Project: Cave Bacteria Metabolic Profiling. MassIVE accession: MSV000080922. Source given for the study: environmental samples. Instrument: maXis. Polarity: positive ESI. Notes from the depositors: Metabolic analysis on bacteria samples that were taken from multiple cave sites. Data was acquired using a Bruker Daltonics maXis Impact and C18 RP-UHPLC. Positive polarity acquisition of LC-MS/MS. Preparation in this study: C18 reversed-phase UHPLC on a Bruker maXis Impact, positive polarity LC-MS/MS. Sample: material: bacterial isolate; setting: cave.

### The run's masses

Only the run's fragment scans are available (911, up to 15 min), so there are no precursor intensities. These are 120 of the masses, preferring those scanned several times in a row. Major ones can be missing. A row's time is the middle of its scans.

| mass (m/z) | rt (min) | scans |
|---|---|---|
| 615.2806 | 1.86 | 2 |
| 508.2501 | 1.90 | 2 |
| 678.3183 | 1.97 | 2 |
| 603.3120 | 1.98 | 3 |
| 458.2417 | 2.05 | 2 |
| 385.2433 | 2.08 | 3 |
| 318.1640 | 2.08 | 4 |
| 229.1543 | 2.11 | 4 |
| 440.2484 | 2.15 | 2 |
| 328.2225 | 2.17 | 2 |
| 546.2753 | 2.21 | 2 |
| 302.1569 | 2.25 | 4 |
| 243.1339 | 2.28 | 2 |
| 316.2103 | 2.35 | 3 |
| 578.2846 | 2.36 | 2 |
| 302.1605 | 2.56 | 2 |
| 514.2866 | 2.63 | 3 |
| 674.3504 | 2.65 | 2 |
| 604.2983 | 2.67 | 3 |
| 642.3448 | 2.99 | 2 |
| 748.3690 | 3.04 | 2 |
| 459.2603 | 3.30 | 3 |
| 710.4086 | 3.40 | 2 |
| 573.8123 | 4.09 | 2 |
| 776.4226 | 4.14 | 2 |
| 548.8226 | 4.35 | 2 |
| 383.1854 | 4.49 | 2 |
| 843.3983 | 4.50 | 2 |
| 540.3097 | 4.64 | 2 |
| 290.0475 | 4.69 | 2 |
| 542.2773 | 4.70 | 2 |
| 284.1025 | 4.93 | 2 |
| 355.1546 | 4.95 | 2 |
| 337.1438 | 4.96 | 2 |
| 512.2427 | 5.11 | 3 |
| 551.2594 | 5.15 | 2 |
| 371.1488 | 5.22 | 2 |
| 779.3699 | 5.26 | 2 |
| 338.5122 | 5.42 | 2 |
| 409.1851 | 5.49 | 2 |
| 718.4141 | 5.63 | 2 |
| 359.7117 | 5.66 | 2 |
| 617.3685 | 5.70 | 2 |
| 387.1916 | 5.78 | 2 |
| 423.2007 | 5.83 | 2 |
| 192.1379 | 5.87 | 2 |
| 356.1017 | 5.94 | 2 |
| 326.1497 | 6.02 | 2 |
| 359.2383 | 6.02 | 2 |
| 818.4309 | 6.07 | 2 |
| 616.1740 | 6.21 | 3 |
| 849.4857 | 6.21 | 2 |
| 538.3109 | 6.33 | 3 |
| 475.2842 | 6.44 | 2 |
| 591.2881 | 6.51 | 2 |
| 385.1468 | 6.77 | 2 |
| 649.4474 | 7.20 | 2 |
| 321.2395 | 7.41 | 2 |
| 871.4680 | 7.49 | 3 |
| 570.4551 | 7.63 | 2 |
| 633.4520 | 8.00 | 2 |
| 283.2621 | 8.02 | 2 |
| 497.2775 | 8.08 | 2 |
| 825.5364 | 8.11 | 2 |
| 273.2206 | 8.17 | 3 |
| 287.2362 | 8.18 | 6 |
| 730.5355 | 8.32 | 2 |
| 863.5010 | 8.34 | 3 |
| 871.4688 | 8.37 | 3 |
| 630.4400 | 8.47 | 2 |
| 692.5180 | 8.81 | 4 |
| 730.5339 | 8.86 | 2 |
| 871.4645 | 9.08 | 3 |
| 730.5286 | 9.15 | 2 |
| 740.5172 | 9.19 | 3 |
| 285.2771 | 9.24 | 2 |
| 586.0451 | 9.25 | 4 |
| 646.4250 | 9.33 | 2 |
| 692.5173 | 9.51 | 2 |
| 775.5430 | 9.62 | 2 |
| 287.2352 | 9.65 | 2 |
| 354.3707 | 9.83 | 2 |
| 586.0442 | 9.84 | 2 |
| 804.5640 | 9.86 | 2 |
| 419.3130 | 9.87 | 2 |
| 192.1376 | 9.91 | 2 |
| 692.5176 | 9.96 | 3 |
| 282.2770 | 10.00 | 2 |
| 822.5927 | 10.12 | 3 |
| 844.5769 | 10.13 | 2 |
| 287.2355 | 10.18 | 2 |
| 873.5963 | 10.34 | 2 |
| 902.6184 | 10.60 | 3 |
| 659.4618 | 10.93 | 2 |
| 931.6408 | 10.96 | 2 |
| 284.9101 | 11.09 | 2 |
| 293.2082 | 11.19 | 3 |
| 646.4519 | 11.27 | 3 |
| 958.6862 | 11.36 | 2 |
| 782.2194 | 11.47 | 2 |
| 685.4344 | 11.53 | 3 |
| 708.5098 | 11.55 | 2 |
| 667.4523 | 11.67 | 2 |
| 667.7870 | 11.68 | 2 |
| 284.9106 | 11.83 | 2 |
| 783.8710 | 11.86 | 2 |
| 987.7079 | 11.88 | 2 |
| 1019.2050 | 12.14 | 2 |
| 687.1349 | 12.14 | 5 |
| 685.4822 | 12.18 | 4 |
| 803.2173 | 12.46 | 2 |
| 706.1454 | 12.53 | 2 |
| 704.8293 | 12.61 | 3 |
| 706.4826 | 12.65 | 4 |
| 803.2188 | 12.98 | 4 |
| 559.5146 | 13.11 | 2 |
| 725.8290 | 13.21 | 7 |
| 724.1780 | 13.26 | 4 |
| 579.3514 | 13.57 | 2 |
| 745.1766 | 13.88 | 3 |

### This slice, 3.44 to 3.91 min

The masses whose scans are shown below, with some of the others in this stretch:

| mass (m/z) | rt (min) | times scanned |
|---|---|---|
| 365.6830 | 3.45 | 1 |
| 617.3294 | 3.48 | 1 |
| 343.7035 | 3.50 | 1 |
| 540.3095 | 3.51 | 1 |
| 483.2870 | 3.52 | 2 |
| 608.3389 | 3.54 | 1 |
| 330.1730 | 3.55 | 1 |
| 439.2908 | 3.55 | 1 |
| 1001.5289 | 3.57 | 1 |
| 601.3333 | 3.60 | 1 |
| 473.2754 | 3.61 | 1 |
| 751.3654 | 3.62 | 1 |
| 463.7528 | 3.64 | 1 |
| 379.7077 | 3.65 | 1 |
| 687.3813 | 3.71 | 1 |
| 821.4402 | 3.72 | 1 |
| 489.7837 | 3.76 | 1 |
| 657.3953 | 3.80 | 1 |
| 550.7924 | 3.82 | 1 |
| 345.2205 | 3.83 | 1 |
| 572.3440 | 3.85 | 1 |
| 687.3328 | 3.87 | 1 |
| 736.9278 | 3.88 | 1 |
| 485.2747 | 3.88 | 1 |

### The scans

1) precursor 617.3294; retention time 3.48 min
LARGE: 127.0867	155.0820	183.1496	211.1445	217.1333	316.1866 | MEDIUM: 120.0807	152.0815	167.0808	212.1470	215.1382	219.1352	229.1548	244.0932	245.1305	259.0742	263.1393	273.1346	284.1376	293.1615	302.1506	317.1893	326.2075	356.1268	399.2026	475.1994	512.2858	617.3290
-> Likely formula C30H44N6O8 ([M+H]+, ion C30H45N6O8+). Estimated probability 0.94. Likely class: Polypeptides.
Annotated peaks: 617.3290 C30H45N6O8+ (precursor); 512.2858 C27H38N5O5+; 356.1268 C18H18N3O5+; 263.1393 C14H19N2O3+; 244.0932 C9H14N3O5+; 229.1548 C11H21N2O3+; 217.1333 C13H17N2O+; 215.1382 C10H19N2O3+; 211.1445 C11H19N2O2+; 183.1496 C10H19N2O+; 167.0808 C8H11N2O2+; 155.0820 C7H11N2O2+; 152.0815 C7H10N3O+; 127.0867 C6H11N2O+; 120.0807 C8H10N+

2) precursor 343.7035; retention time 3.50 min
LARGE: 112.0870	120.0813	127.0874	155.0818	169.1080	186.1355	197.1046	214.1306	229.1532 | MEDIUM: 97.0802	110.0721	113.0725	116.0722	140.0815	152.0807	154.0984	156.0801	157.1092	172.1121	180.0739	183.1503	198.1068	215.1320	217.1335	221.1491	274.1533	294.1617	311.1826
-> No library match. Formula: undetermined. Low-mass fragments fit 116.0722 C5H10NO2+, 113.0725 C5H9N2O+.

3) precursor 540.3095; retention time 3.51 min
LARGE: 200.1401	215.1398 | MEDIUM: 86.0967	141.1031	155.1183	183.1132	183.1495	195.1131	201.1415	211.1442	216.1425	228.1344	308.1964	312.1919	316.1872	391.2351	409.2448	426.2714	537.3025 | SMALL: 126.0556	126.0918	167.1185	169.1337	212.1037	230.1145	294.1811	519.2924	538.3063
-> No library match. Formula candidates: C27H46N3O6S+, score 0.13. Low-mass fragments fit 86.0967 C5H12N+.

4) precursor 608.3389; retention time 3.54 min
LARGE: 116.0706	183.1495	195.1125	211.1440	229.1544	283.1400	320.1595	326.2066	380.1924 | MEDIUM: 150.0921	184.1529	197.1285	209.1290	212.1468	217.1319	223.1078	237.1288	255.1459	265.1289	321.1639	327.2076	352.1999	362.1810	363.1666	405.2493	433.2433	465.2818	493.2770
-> Likely formula C28H45N7O8 ([M+H]+, ion C28H46N7O8+). Estimated probability 0.86.
Annotated peaks: 229.1544 C11H21N2O3+; 223.1078 C11H15N2O3+; 211.1440 C11H19N2O2+; 209.1290 C11H17N2O2+; 197.1285 C10H17N2O2+; 195.1125 C10H15N2O2+; 183.1495 C10H19N2O+; 150.0921 C9H12NO+; 116.0706 C5H10NO2+

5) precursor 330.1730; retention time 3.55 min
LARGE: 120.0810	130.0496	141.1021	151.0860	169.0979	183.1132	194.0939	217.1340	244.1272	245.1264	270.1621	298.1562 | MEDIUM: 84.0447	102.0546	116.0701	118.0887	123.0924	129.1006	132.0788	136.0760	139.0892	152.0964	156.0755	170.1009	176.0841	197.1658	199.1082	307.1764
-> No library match. Formula: undetermined. Low-mass fragments fit 123.0924 C7H11N2+, 116.0701 C5H10NO2+, 102.0546 C4H8NO2+.

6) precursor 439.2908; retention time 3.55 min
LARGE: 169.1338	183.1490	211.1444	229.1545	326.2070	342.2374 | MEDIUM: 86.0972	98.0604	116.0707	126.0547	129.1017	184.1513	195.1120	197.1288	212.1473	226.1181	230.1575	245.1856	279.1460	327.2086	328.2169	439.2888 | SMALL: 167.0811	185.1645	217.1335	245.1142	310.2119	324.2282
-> Likely formula C22H38N4O5 ([M+H]+, ion C22H39N4O5+). Estimated probability 0.94. Likely class: Polypeptides.
Annotated peaks: 439.2888 C22H39N4O5+ (precursor); 342.2374 C17H32N3O4+ (C5H7NO lost); 326.2070 C16H28N3O4+; 324.2282 C17H30N3O3+; 310.2119 C16H28N3O3+; 279.1460 C13H19N4O3+; 245.1856 C12H25N2O3+; 245.1142 C10H17N2O5+; 229.1545 C11H21N2O3+; 226.1181 C10H16N3O3+; 217.1335 C13H17N2O+; 211.1444 C11H19N2O2+; 197.1288 C10H17N2O2+; 195.1120 C10H15N2O2+; 185.1645 C10H21N2O+; 183.1490 C10H19N2O+; 169.1338 C9H17N2O+; 167.0811 C8H11N2O2+; 129.1017 C6H13N2O+; 126.0547 C6H8NO2+; 116.0707 C5H10NO2+; 98.0604 C5H8NO+; 86.0972 C5H12N+
Chance of each structure for C22H38N4O5 [M+H]+: CC(C)CC(N)C(=O)N1CCCC1C(=O)N1CCCC1C(=O)NC(CC(C)C)C(=O)O: 0.09; CCC(C)C(N)C(=O)N1CCCC1C(=O)N1CCCC1C(=O)NC(CC(C)C)C(=O)O (in silico): 0.07; CCC(C)C(NC(=O)C1CCCN1C(=O)C1CCCN1C(=O)C(N)CC(C)C)C(=O)O (in silico): 0.04; CCC(C)C(N)C(=O)N1CCCC1C(=O)N1CCCC1C(=O)NC(C(=O)O)C(C)CC (in silico): 0.04; something else: 0.76

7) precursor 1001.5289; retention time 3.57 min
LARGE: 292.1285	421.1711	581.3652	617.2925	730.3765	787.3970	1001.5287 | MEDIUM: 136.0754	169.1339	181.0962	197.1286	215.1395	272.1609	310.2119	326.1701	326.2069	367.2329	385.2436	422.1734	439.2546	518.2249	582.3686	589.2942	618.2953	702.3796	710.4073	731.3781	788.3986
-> Likely formula C47H72N10O14 ([M+H]+, ion C47H73N10O14+). Estimated probability 0.85. Likely class: Carboxylic acids and derivatives.
Annotated peaks: 1001.5287 C47H73N10O14+ (precursor); 215.1395 C10H19N2O3+; 197.1286 C10H17N2O2+; 169.1339 C9H17N2O+; 136.0754 C8H10NO+
Chance of each structure for C47H72N10O14 [M+H]+: CC(C)CC(NC(=O)C(NC(=O)C1CCCN1C(=O)C(CCC(=O)O)NC(=O)C(CCC(N)=O)NC(=O)C(N)Cc1ccc(O)cc1)C(C)C)C(=O)NCC(=O)N1CCCC1C(=O)NC(C(=O)O)C(C)C: 0.43; something else: 0.57

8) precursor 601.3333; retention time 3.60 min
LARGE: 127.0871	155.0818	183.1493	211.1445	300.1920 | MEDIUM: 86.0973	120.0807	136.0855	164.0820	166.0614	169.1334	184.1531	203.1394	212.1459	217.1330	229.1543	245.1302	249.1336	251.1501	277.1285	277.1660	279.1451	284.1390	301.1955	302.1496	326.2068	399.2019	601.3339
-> Likely formula C30H44N6O7 ([M+H]+, ion C30H45N6O7+). Estimated probability 0.94. Likely class: Polypeptides.
Annotated peaks: 601.3339 C30H45N6O7+ (precursor); 300.1920 C14H26N3O4+; 284.1390 C16H18N3O2+; 229.1543 C11H21N2O3+; 217.1330 C13H17N2O+; 211.1445 C11H19N2O2+; 203.1394 C9H19N2O3+; 183.1493 C10H19N2O+; 169.1334 C9H17N2O+; 166.0614 C7H8N3O2+; 164.0820 C8H10N3O+; 155.0818 C7H11N2O2+; 136.0855 C7H10N3+; 127.0871 C6H11N2O+; 120.0807 C8H10N+; 86.0973 C5H12N+
Chance of each structure for C30H44N6O7 [M+H]+: CC(C)CC(NC(=O)C1CCCN1C(=O)C(Cc1ccccc1)NC(=O)C1CCCN1C(=O)CN)C(=O)NC(C)C(=O)O (in silico): 0.08; CCC(C)C(NC(=O)C1CCCN1C(=O)C(Cc1ccccc1)NC(=O)C1CCCN1C(=O)CN)C(=O)NC(C)C(=O)O (in silico): 0.04; something else: 0.88

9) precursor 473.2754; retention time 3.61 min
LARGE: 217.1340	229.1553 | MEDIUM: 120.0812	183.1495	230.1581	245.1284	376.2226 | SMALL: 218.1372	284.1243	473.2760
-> Likely formula C25H36N4O5 ([M+H]+, ion C25H37N4O5+). Estimated probability 0.99. Likely class: Polypeptides.
Annotated peaks: 473.2760 C25H37N4O5+ (precursor); 376.2226 C20H30N3O4+ (C5H7NO lost); 245.1284 C14H17N2O2+; 229.1553 C11H21N2O3+; 217.1340 C13H17N2O+; 183.1495 C10H19N2O+; 120.0812 C8H10N+
Chance of each structure for C25H36N4O5 [M+H]+: CCC(C)C(NC(=O)C1CCCN1C(=O)C(Cc1ccccc1)NC(=O)C1CCCN1)C(=O)O (in silico): 0.19; CC(C)CC(NC(=O)C1CCCN1C(=O)C(Cc1ccccc1)NC(=O)C1CCCN1)C(=O)O (in silico): 0.03; something else: 0.78

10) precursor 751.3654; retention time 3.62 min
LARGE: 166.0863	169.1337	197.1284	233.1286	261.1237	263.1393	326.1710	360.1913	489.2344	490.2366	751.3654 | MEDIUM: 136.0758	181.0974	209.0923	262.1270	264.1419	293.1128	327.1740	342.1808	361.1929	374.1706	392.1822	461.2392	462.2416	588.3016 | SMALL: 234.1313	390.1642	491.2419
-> Likely CC(C)C(NC(=O)C1CCCN1C(=O)C(N)Cc1ccc(O)cc1)C(=O)NC(CCC(=O)O)C(=O)N1CCCC1C(=O)NC(Cc1ccccc1)C(=O)O or a close isomer (C38H50N6O10, [M+H]+). Estimated probability 0.78. Likely class: Carboxylic acids and derivatives.
Annotated peaks: 751.3654 C38H51N6O10+ (precursor); 263.1393 C14H19N2O3+; 261.1237 C14H17N2O3+; 233.1286 C13H17N2O2+; 209.0923 C10H13N2O3+; 197.1284 C10H17N2O2+; 181.0974 C9H13N2O2+; 169.1337 C9H17N2O+; 166.0863 C9H12NO2+; 136.0758 C8H10NO+

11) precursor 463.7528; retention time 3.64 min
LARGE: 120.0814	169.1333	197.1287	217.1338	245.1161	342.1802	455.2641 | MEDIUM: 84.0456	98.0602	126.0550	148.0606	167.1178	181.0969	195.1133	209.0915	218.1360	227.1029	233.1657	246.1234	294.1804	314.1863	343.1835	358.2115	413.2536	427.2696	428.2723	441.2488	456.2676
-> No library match. Formula: undetermined. Low-mass fragments fit 84.0456 C4H6NO+.

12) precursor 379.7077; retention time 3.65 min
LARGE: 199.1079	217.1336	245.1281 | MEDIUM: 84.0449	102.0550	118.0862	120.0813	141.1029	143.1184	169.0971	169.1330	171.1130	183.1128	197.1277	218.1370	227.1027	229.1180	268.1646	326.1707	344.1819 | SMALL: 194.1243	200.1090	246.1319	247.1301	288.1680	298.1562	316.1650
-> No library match. Formula: undetermined. Low-mass fragments fit 118.0862 C5H12NO2+, 102.0550 C4H8NO2+, 84.0449 C4H6NO+.

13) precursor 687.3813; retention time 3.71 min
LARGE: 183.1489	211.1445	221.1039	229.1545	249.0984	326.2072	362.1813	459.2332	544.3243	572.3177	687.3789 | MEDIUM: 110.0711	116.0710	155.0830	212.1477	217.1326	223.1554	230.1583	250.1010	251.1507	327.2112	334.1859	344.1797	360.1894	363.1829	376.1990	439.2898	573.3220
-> Likely formula C33H50N8O8 ([M+H]+, ion C33H51N8O8+). Estimated probability 0.98. Likely class: Polypeptides.
Annotated peaks: 687.3789 C33H51N8O8+ (precursor); 217.1326 C13H17N2O+; 211.1445 C11H19N2O2+; 183.1489 C10H19N2O+; 155.0830 C7H11N2O2+; 116.0710 C5H10NO2+; 110.0711 C5H8N3+

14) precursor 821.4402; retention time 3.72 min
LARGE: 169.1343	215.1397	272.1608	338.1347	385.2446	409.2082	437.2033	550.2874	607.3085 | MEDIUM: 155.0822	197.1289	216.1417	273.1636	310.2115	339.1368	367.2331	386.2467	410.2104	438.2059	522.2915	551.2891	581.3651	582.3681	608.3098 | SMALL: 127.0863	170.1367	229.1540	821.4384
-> Likely formula C38H60N8O12 ([M+H]+, ion C38H61N8O12+). Estimated probability 0.93. Likely class: Polypeptides.
Annotated peaks: 821.4384 C38H61N8O12+ (precursor); 215.1397 C10H19N2O3+; 197.1289 C10H17N2O2+; 169.1343 C9H17N2O+; 155.0822 C7H11N2O2+; 127.0863 C6H11N2O+
Chance of each structure for C38H60N8O12 [M+H]+: CC(C)CC(NC(=O)C(NC(=O)C1CCCN1C(=O)C(CCC(=O)O)NC(=O)C1CCC(=O)N1)C(C)C)C(=O)NCC(=O)N1CCCC1C(=O)NC(C(=O)O)C(C)C (in silico): 0.20; something else: 0.80

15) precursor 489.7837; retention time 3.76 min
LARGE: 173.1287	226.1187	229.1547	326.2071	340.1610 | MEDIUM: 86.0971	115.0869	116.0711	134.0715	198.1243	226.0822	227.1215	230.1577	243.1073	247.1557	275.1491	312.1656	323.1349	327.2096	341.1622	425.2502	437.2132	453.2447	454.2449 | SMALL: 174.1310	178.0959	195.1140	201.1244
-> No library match. Formula: undetermined. Low-mass fragments fit 116.0711 C5H10NO2+, 115.0869 C5H11N2O+, 86.0971 C5H12N+.

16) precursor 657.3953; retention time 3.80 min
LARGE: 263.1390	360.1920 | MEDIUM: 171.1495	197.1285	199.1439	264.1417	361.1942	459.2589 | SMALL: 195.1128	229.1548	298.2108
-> Likely CC(C)C(N)C(=O)NC(C(=O)NC(C(=O)N1CCCC1C(=O)N1CCCC1C(=O)NC(Cc1ccccc1)C(=O)O)C(C)C)C(C)C or a close isomer (C34H52N6O7, [M+H]+). Estimated probability 0.72. Likely class: Polypeptides.
Annotated peaks: 263.1390 C14H19N2O3+; 229.1548 C11H21N2O3+; 199.1439 C10H19N2O2+; 197.1285 C10H17N2O2+; 171.1495 C9H19N2O+

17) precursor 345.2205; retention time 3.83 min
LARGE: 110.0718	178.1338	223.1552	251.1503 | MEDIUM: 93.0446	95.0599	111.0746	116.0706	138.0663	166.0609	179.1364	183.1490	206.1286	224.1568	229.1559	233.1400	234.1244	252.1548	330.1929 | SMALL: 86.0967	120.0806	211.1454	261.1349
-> Reads as magnesium adduct ion (MgC13H34N2O5Na+). Estimated probability 0.51.

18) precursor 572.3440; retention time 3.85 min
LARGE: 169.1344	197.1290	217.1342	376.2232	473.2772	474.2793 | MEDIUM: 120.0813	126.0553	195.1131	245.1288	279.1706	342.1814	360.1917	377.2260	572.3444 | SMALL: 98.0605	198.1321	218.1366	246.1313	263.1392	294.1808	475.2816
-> [M+H]+ of C30H45N5O6; a weak lead is CC(C)CC(NC(=O)C(Cc1ccccc1)NC(=O)C1CCCN1C(=O)C1CCCN1C(=O)C(N)C(C)C)C(=O)O or something close to it. Estimated probability 0.56. Likely class: Polypeptides.
Annotated peaks: 572.3444 C30H46N5O6+ (precursor); 473.2772 C25H37N4O5+ (C5H9NO lost); 279.1706 C15H23N2O3+; 245.1288 C14H17N2O2+; 217.1342 C13H17N2O+; 197.1290 C10H17N2O2+; 195.1131 C10H15N2O2+; 169.1344 C9H17N2O+; 126.0553 C6H8NO2+; 120.0813 C8H10N+; 98.0605 C5H8NO+

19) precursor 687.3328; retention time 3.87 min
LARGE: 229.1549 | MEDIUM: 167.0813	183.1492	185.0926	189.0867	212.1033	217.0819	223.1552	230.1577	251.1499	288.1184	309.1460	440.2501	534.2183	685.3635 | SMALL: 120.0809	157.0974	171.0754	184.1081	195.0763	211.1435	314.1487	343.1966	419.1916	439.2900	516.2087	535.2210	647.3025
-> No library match. Formula: undetermined.

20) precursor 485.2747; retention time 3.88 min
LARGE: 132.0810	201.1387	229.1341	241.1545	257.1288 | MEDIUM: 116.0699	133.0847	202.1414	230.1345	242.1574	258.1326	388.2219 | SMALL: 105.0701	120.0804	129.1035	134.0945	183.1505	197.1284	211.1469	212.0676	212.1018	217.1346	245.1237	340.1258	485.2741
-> Likely formula C26H36N4O5 ([M+H]+, ion C26H37N4O5+). Estimated probability 0.91. Likely class: Carboxylic acids and derivatives.
Annotated peaks: 485.2741 C26H37N4O5+ (precursor); 388.2219 C21H30N3O4+ (C5H7NO lost); 340.1258 C18H18N3O4+; 257.1288 C15H17N2O2+; 245.1237 C9H17N4O4+; 241.1545 C12H21N2O3+; 229.1341 C14H17N2O+; 212.1018 C9H14N3O3+; 201.1387 C13H17N2+; 132.0810 C9H10N+; 120.0804 C8H10N+; 116.0699 C5H10NO2+; 105.0701 C8H9+

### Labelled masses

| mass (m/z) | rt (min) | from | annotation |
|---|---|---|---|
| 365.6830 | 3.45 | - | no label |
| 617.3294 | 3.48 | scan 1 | probably C30H44N6O8 [M+H]+ |
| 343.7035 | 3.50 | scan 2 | no label |
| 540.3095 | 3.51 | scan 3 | no label |
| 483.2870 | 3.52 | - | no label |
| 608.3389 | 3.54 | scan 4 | probably C28H45N7O8 [M+H]+ |
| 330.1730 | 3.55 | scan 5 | no label |
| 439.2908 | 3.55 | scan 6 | probably C22H38N4O5 [M+H]+ |
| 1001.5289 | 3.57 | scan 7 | probably C47H72N10O14 [M+H]+ |
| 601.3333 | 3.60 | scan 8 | probably C30H44N6O7 [M+H]+ |
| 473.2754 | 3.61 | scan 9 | probably C25H36N4O5 [M+H]+ |
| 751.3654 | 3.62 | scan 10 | likely CC(C)C(NC(=O)C1CCCN1C(=O)C(N)Cc1ccc(O)cc1)C(=O)NC(CCC(=O)O)C(=O)N1CCCC1C(=O)NC(Cc1ccccc1)C(=O)O or an isomer, C38H50N6O10 [M+H]+ |
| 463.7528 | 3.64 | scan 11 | no label |
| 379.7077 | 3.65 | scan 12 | no label |
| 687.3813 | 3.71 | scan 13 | probably C33H50N8O8 [M+H]+ |
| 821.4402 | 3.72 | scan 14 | probably C38H60N8O12 [M+H]+ |
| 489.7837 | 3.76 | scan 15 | no label |
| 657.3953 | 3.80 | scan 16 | likely CC(C)C(N)C(=O)NC(C(=O)NC(C(=O)N1CCCC1C(=O)N1CCCC1C(=O)NC(Cc1ccccc1)C(=O)O)C(C)C)C(C)C or an isomer, C34H52N6O7 [M+H]+ |
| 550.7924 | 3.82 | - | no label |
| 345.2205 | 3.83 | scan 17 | probably a magnesium adduct ion |
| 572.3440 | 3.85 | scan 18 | tentatively CC(C)CC(NC(=O)C(Cc1ccccc1)NC(=O)C1CCCN1C(=O)C1CCCN1C(=O)C(N)C(C)C)C(=O)O or an isomer, C30H45N5O6 [M+H]+ |
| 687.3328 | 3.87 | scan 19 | no label |
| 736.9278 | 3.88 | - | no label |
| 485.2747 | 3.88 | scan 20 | probably C26H36N4O5 [M+H]+ |